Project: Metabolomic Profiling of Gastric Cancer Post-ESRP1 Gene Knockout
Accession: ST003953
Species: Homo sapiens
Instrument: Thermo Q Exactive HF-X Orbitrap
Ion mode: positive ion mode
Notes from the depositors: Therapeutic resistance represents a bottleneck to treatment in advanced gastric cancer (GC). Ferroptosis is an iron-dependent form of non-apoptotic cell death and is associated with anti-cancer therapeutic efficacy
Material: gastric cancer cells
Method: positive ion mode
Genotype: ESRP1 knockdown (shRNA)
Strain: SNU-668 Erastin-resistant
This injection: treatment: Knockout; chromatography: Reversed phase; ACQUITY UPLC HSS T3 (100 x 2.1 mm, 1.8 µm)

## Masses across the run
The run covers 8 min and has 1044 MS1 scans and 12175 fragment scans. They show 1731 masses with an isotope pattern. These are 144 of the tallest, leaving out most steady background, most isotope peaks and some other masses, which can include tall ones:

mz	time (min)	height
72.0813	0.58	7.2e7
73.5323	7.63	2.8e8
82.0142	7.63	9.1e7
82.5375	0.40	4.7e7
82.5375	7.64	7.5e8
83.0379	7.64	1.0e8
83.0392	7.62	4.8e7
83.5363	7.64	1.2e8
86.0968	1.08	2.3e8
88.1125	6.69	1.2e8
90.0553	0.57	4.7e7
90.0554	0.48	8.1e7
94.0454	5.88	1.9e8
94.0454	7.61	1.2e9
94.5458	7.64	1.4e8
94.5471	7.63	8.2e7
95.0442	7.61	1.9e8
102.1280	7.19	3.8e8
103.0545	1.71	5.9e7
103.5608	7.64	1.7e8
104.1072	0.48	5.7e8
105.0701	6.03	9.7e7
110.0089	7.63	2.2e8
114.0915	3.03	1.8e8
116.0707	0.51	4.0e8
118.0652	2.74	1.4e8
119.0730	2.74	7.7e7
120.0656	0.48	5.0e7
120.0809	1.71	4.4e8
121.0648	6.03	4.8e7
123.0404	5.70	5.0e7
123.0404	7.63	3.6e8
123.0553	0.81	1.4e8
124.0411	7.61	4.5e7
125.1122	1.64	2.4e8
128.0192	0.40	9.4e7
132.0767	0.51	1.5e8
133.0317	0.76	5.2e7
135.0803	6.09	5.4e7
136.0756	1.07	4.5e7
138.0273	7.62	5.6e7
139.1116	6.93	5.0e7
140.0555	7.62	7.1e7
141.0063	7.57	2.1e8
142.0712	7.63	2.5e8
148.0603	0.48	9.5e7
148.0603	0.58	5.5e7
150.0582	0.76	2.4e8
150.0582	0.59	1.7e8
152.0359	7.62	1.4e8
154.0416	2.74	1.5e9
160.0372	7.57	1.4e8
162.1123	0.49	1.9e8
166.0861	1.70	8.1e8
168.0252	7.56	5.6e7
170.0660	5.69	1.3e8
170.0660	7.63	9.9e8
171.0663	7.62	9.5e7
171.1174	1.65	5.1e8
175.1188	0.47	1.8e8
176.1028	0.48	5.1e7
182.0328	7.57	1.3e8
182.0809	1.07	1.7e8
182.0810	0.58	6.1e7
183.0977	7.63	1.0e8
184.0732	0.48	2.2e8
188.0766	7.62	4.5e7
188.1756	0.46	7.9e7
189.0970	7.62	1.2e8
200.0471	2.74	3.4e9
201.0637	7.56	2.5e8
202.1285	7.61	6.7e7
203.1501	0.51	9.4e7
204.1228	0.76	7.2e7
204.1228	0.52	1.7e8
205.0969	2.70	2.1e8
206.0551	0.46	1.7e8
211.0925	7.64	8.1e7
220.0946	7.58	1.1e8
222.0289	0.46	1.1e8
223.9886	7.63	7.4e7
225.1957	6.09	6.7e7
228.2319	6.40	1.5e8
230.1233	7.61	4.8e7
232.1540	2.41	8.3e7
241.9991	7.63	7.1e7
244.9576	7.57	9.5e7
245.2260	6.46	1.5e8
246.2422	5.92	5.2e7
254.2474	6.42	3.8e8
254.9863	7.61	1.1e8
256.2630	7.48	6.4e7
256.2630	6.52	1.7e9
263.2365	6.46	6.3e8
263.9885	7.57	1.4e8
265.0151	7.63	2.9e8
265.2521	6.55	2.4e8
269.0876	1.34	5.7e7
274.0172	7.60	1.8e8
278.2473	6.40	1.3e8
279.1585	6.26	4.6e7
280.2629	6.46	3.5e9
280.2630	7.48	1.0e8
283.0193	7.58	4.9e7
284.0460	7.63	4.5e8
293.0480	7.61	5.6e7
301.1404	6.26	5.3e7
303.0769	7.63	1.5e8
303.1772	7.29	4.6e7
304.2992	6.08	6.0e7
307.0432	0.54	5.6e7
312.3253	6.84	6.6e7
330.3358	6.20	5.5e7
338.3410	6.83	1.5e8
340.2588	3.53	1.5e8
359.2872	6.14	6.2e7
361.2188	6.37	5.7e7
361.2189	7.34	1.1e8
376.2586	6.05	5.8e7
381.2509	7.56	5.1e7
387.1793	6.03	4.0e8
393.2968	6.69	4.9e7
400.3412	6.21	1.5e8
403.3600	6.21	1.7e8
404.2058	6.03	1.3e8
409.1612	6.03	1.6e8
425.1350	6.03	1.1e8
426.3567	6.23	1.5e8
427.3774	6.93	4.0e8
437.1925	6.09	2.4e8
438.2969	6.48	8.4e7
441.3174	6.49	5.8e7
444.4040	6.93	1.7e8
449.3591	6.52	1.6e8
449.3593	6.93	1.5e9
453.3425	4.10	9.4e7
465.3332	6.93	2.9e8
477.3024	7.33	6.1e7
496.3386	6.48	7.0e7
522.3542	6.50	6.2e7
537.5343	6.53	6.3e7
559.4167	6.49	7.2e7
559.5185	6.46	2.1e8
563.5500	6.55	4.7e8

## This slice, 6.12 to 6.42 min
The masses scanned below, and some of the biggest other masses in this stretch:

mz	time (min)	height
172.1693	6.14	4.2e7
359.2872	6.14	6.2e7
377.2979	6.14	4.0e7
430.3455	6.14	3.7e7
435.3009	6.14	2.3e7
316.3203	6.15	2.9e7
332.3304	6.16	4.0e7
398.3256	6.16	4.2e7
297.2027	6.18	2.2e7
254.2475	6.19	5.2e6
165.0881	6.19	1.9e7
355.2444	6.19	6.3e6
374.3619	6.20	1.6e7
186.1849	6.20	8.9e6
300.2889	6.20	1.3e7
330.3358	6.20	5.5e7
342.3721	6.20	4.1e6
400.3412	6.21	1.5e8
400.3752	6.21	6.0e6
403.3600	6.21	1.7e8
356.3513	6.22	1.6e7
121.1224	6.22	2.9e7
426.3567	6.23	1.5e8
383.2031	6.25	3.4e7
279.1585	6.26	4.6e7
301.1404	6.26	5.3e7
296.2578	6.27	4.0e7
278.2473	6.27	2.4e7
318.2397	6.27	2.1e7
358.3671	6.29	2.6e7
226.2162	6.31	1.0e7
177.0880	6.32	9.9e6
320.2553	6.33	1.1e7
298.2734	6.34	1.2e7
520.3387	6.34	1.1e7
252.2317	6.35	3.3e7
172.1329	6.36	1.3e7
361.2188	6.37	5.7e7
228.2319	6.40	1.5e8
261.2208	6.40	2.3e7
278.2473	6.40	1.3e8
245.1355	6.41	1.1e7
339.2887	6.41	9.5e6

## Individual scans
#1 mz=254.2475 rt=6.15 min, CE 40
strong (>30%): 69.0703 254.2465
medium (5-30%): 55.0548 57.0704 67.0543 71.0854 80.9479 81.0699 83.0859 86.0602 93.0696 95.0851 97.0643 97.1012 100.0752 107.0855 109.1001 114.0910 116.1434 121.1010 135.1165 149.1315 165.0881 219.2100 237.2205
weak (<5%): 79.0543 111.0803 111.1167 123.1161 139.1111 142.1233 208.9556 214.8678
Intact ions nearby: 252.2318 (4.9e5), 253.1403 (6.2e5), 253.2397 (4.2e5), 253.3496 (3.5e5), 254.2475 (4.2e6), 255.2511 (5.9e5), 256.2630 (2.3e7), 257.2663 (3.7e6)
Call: Precursor loses NH3 to 237.2205, H2O + NH3 to 219.2100. Candidate ion formulas, none certain: C16H32NO+, score 0.91. If C16H32NO+: assigned ions: 142.1233 C8H16NO+, 139.1111 C9H15O+, 135.1165 C10H15+, 123.1161 C9H15+, 121.1010 C9H13+, 116.1434 C7H18N+, 114.0910 C6H12NO+, 111.1167 C8H15+, 111.0803 C7H11O+, 107.0855 C8H11+, 100.0752 C5H10NO+, 97.1012 C7H13+, 97.0643 C6H9O+, 95.0851 C7H11+, 93.0696 C7H9+, 86.0602 C4H8NO+, 83.0859 C6H11+, 81.0699 C6H9+, 79.0543 C6H7+, 71.0854 C5H11+, 69.0703 C5H9+, 67.0543 C5H7+, 57.0704 C4H9+, 55.0548 C4H7+.

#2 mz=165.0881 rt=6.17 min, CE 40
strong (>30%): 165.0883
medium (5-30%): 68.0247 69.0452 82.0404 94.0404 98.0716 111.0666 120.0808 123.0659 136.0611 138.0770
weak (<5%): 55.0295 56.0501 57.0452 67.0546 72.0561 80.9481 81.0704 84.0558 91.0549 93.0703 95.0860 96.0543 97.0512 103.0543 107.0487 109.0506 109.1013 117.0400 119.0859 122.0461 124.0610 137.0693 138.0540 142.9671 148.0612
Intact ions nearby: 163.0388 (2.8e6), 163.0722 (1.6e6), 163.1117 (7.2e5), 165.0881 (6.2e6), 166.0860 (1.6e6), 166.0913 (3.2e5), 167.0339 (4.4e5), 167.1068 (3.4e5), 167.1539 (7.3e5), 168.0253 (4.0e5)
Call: Tentative composition C6H9N6+. This spectrum alone may not be enough to confirm it.
Peak formulas, by exact mass:
55.0295 C2H3N2+
56.0501 C3H6N+
57.0452 C2H5N2+
69.0452 C3H5N2+ (loss of C3H4N4)
82.0404 C3H4N3+ (loss of C3H5N3)
84.0558 C3H6N3+ (loss of C3H3N3)
94.0404 C4H4N3+ (loss of C2H5N3)
98.0716 C4H8N3+ (loss of C2HN3)
109.0506 C4H5N4+ (loss of C2H4N2)
111.0666 C4H7N4+ (loss of C2H2N2)
123.0659 C5H7N4+ (loss of CH2N2)
136.0611 C5H6N5+ (loss of CH3N)
138.0770 C5H8N5+ (loss of HCN)
165.0883 C6H9N6+ (precursor)

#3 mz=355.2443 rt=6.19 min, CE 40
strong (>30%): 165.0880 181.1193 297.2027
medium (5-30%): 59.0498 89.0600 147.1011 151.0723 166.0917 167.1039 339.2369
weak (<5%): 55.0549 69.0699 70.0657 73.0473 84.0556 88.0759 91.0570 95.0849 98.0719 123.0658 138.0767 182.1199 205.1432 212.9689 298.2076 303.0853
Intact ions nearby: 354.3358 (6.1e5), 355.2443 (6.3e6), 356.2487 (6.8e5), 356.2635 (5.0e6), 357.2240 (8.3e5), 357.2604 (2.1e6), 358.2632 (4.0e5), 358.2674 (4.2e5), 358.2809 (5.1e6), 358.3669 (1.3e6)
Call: By mass alone: 89.0600 C4H9O2+, 59.0498 C3H7O+. Often a marker: 89.0600 (polyethylene glycol unit); isomers are possible.

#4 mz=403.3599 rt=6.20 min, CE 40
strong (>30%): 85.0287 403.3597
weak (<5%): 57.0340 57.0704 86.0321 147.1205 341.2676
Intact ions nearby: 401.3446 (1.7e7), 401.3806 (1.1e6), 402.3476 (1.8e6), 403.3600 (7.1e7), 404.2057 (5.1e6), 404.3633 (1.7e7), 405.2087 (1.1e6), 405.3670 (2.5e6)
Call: By mass alone: 85.0287 C4H5O2+. Candidate ion formulas, none certain: C24H51O2S+, score 0.11.

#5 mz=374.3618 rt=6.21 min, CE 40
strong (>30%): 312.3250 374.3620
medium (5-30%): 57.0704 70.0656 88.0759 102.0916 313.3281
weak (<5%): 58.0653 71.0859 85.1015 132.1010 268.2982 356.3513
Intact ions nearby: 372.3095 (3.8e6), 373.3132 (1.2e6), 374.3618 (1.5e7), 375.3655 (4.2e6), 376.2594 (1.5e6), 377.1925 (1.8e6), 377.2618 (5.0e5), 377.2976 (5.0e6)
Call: The ion is C22H48NO3+.

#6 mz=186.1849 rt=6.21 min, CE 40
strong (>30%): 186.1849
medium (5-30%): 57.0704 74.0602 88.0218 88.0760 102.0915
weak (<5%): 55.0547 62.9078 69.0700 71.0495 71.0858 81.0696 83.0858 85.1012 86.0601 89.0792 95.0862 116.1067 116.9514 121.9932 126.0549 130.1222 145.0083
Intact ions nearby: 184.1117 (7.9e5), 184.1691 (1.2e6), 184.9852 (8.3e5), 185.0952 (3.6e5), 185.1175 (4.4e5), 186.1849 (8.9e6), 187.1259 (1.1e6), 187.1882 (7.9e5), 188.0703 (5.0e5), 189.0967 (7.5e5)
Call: [M+H]+ of C11H23NO; a weak lead is undecanamide, CCCCCCCCCCC(N)=O or something close to it.
Peak formulas, by exact mass:
55.0547 C4H7+
57.0704 C4H9+
69.0700 C5H9+
71.0495 C4H7O+
71.0858 C5H11+
74.0602 C3H8NO+
81.0696 C6H9+
83.0858 C6H11+
85.1012 C6H13+
86.0601 C4H8NO+
88.0760 C4H10NO+ (loss of C7H14)
95.0862 C7H11+
102.0915 C5H12NO+ (loss of C6H12)
116.1067 C6H14NO+ (loss of C5H10)
186.1849 C11H24NO+ (precursor)

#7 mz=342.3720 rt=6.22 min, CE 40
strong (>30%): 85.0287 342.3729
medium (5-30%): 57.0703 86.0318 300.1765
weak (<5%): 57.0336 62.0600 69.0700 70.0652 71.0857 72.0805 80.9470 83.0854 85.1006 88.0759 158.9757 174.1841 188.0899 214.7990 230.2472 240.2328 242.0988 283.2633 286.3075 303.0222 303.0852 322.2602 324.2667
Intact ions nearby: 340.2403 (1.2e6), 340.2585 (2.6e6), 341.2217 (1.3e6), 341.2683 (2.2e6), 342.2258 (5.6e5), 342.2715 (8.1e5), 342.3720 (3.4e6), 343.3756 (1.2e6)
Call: By mass alone: 88.0759 C4H10NO+, 85.0287 C4H5O2+, 71.0857 C5H11+, 69.0700 C5H9+, 62.0600 C2H8NO+, 57.0703 C4H9+, 57.0336 C3H5O+.

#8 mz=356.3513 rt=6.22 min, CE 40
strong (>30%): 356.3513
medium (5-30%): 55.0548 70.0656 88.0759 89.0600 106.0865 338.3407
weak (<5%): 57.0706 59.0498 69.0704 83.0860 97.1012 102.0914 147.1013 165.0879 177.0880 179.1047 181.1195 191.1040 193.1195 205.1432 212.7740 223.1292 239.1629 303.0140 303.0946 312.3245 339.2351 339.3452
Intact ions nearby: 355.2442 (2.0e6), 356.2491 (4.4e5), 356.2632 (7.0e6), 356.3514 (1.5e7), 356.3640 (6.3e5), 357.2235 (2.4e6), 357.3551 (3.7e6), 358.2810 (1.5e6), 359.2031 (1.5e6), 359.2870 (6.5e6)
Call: [M+H]+ of C22H45NO2; a weak lead is n-oleyldiethanolamine, CCCCCCCCC=CCCCCCCCCN(CCO)CCO or something close to it.
Peak formulas, by exact mass:
55.0548 C4H7+
57.0706 C4H9+
59.0498 C3H7O+
69.0704 C5H9+
70.0656 C4H8N+
83.0860 C6H11+
88.0759 C4H10NO+
97.1012 C7H13+
102.0914 C5H12NO+
106.0865 C4H12NO2+
356.3513 C22H46NO2+ (precursor)

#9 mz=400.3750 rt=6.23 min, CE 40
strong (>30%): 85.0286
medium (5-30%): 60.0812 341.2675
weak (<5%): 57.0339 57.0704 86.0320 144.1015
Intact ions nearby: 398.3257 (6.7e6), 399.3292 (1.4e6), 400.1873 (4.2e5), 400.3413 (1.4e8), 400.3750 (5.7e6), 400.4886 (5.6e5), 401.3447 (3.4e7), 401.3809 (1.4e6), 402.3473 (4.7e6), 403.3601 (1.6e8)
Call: By mass alone: 85.0286 C4H5O2+, 60.0812 C3H10N+. Often a marker: 85.0286 (the acylcarnitine marker); isomers are possible. The spectrum may be mixed.

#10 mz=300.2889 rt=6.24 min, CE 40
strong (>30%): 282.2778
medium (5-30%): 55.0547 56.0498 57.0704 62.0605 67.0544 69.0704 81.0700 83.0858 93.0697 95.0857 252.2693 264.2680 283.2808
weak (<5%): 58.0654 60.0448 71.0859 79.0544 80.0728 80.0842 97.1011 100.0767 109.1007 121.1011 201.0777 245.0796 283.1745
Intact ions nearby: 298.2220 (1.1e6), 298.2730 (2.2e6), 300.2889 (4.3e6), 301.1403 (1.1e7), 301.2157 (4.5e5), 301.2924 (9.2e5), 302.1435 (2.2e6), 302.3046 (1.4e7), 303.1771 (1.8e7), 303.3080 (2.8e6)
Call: The ion is C18H38NO2+.

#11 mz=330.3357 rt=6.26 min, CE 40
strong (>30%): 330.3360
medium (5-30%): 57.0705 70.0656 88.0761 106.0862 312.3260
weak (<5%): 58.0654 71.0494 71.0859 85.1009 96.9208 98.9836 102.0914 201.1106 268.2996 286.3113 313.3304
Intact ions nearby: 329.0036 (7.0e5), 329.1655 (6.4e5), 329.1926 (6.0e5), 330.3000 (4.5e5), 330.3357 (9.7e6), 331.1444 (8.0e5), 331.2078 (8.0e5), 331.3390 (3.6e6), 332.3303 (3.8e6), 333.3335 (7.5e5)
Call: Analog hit: Lauryldiethanolamine | CCCCCCCCCCCCN(CCO)CCO | [M+H]+ | delta +56.0626 | +C4H8. So [M+H]+ of C20H43NO2. Probably C4H8 more (longer chain); the site is not known. The scaffold is a hypothesis.
Peak formulas, by exact mass:
57.0705 C4H9+
58.0654 C3H8N+
70.0656 C4H8N+
71.0859 C5H11+
85.1009 C6H13+
88.0761 C4H10NO+
102.0914 C5H12NO+
106.0862 C4H12NO2+
268.2996 C18H38N+ (loss of C2H6O2)
286.3113 C18H40NO+ (loss of C2H4O)
312.3260 C20H42NO+ (loss of H2O)
330.3360 C20H44NO2+ (precursor)

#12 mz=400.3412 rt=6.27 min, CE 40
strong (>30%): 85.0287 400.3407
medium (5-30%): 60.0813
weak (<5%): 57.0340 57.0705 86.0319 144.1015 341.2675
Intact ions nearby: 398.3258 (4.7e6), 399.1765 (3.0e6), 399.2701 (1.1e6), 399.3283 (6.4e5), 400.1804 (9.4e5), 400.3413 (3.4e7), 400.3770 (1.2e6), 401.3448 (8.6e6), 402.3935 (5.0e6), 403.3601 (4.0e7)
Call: The ion is C23H46NO4+.
Peak formulas, by exact mass:
60.0813 C3H10N+
85.0287 C4H5O2+
400.3407 C23H46NO4+ (precursor)

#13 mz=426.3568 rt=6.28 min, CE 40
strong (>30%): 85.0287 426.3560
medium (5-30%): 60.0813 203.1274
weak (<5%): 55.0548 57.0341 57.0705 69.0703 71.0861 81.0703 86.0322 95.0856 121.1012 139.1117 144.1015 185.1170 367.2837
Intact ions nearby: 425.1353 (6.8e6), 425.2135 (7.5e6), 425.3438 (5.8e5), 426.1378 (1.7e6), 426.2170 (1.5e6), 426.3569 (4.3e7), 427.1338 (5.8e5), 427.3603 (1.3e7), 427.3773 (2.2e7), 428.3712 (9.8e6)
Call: The ion is C25H48NO4+.
Peak formulas, by exact mass:
57.0705 C4H9+
60.0813 C3H10N+
69.0703 C5H9+
85.0287 C4H5O2+
203.1274 C10H19O4+
426.3560 C25H48NO4+ (precursor)

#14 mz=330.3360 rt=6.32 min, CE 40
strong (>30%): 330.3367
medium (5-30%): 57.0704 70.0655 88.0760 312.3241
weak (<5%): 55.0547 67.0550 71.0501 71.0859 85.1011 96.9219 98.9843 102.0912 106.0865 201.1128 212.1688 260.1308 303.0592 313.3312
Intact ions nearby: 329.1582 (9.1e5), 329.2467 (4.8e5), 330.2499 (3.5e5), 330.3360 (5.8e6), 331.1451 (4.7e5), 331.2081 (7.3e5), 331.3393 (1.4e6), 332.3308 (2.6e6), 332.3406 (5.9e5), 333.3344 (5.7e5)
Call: The ion is C20H44NO2+.
Peak formulas, by exact mass:
55.0547 C4H7+
57.0704 C4H9+
67.0550 C5H7+
71.0501 C4H7O+
71.0859 C5H11+
85.1011 C6H13+
330.3367 C20H44NO2+ (precursor)

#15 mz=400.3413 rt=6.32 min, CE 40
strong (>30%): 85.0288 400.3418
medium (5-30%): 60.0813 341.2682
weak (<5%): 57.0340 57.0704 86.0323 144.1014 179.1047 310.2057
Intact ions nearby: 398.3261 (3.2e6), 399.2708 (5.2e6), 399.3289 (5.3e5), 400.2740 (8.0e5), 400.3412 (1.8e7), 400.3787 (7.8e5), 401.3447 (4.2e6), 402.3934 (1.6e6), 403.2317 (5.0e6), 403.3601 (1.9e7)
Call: The ion is C23H46NO4+. Likely class: Fatty Acyls.
Peak formulas, by exact mass:
60.0813 C3H10N+
85.0288 C4H5O2+
341.2682 C20H37O4+ (loss of C3H9N)
400.3418 C23H46NO4+ (precursor)

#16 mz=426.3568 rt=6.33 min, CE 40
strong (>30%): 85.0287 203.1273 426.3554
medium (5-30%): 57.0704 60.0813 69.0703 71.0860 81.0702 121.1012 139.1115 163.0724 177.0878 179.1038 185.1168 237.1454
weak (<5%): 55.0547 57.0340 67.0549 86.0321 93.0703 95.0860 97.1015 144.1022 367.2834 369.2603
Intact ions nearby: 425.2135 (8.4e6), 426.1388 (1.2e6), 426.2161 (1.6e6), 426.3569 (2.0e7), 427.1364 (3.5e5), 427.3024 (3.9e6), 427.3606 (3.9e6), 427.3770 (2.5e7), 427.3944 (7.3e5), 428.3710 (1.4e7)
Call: CAR 18:1, C25H47NO4, [M+H]+; acylcarnitine by its class-specific fragments.
Peak formulas, by exact mass:
57.0704 C4H9+
60.0813 C3H10N+
69.0703 C5H9+
71.0860 C5H11+
81.0702 C6H9+
85.0287 C4H5O2+
121.1012 C9H13+
139.1115 C9H15O+
185.1168 C10H17O3+
203.1273 C10H19O4+
426.3554 C25H48NO4+ (precursor)

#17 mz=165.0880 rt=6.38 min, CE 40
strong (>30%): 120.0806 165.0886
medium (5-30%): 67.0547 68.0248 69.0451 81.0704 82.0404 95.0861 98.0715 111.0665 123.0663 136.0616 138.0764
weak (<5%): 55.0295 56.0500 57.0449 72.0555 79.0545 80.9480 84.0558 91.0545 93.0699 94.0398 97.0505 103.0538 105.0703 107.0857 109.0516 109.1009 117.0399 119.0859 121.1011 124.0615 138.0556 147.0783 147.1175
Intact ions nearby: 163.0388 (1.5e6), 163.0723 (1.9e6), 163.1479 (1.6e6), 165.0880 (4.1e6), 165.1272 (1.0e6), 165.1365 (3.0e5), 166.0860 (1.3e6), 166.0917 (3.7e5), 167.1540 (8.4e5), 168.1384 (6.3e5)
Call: Tentative composition C6H9N6+. This spectrum alone may not be enough to confirm it.

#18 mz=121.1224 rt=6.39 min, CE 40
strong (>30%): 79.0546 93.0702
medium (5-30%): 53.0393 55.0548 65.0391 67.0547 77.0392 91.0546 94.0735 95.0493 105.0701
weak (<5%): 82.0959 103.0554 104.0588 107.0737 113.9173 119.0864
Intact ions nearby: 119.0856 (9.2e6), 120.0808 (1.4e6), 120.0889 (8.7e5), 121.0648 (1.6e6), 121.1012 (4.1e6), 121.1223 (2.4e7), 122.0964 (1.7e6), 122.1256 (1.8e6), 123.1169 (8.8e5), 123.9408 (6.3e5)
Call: No confident match or formula.

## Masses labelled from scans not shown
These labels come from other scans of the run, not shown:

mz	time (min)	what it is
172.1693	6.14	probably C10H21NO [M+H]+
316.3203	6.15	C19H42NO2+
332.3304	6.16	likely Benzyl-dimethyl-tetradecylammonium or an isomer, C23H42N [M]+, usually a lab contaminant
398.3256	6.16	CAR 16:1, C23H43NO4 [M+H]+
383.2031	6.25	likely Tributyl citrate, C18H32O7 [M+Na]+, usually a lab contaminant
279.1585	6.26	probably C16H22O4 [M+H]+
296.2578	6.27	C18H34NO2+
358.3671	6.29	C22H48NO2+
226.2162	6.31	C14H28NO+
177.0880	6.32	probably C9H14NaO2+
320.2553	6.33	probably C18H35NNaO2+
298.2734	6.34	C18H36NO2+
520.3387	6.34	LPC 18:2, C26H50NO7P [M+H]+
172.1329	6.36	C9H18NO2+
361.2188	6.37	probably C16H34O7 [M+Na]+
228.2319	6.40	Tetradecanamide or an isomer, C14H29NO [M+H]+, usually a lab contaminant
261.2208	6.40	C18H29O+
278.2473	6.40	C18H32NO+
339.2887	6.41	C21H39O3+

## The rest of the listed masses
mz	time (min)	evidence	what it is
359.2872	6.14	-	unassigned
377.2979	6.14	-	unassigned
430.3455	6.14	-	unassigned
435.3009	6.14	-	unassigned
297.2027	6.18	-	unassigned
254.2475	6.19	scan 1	unassigned
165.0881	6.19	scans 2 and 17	tentatively C6H9N6+
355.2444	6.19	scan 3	unassigned
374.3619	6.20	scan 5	probably C22H48NO3+
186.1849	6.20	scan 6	tentatively undecanamide or an isomer, C11H23NO [M+H]+
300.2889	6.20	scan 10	probably C18H38NO2+
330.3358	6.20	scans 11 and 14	probably C20H43NO2 [M+H]+
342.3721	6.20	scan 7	unassigned
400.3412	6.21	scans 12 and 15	C23H46NO4+
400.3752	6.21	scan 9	unassigned
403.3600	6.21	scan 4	unassigned
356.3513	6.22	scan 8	tentatively n-oleyldiethanolamine or an isomer, C22H45NO2 [M+H]+, usually a lab contaminant
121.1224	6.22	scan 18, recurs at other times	unassigned (perhaps background, or a peak's tail)
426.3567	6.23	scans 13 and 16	CAR 18:1, C25H47NO4 [M+H]+
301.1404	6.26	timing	probably [M+Na]+ of the molecule that gives 279.1585 (C16H22O4)
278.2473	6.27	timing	probably [M+H-H2O]+ of the molecule that gives 296.2578 (C18H33NO2)
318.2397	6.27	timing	probably [M+Na]+ of the molecule that gives 296.2578 (C18H33NO2)
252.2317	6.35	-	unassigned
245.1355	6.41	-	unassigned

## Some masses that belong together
- At 6.26 min, 2 masses probably come from one molecule, C16H22O4: 279.1585 [M+H]+ and 301.1404 [M+Na]+.
- At 6.27 min, 3 masses probably come from one molecule, C18H33NO2: 296.2578 [M+H]+, 318.2397 [M+Na]+ and 278.2473 [M+H-H2O]+.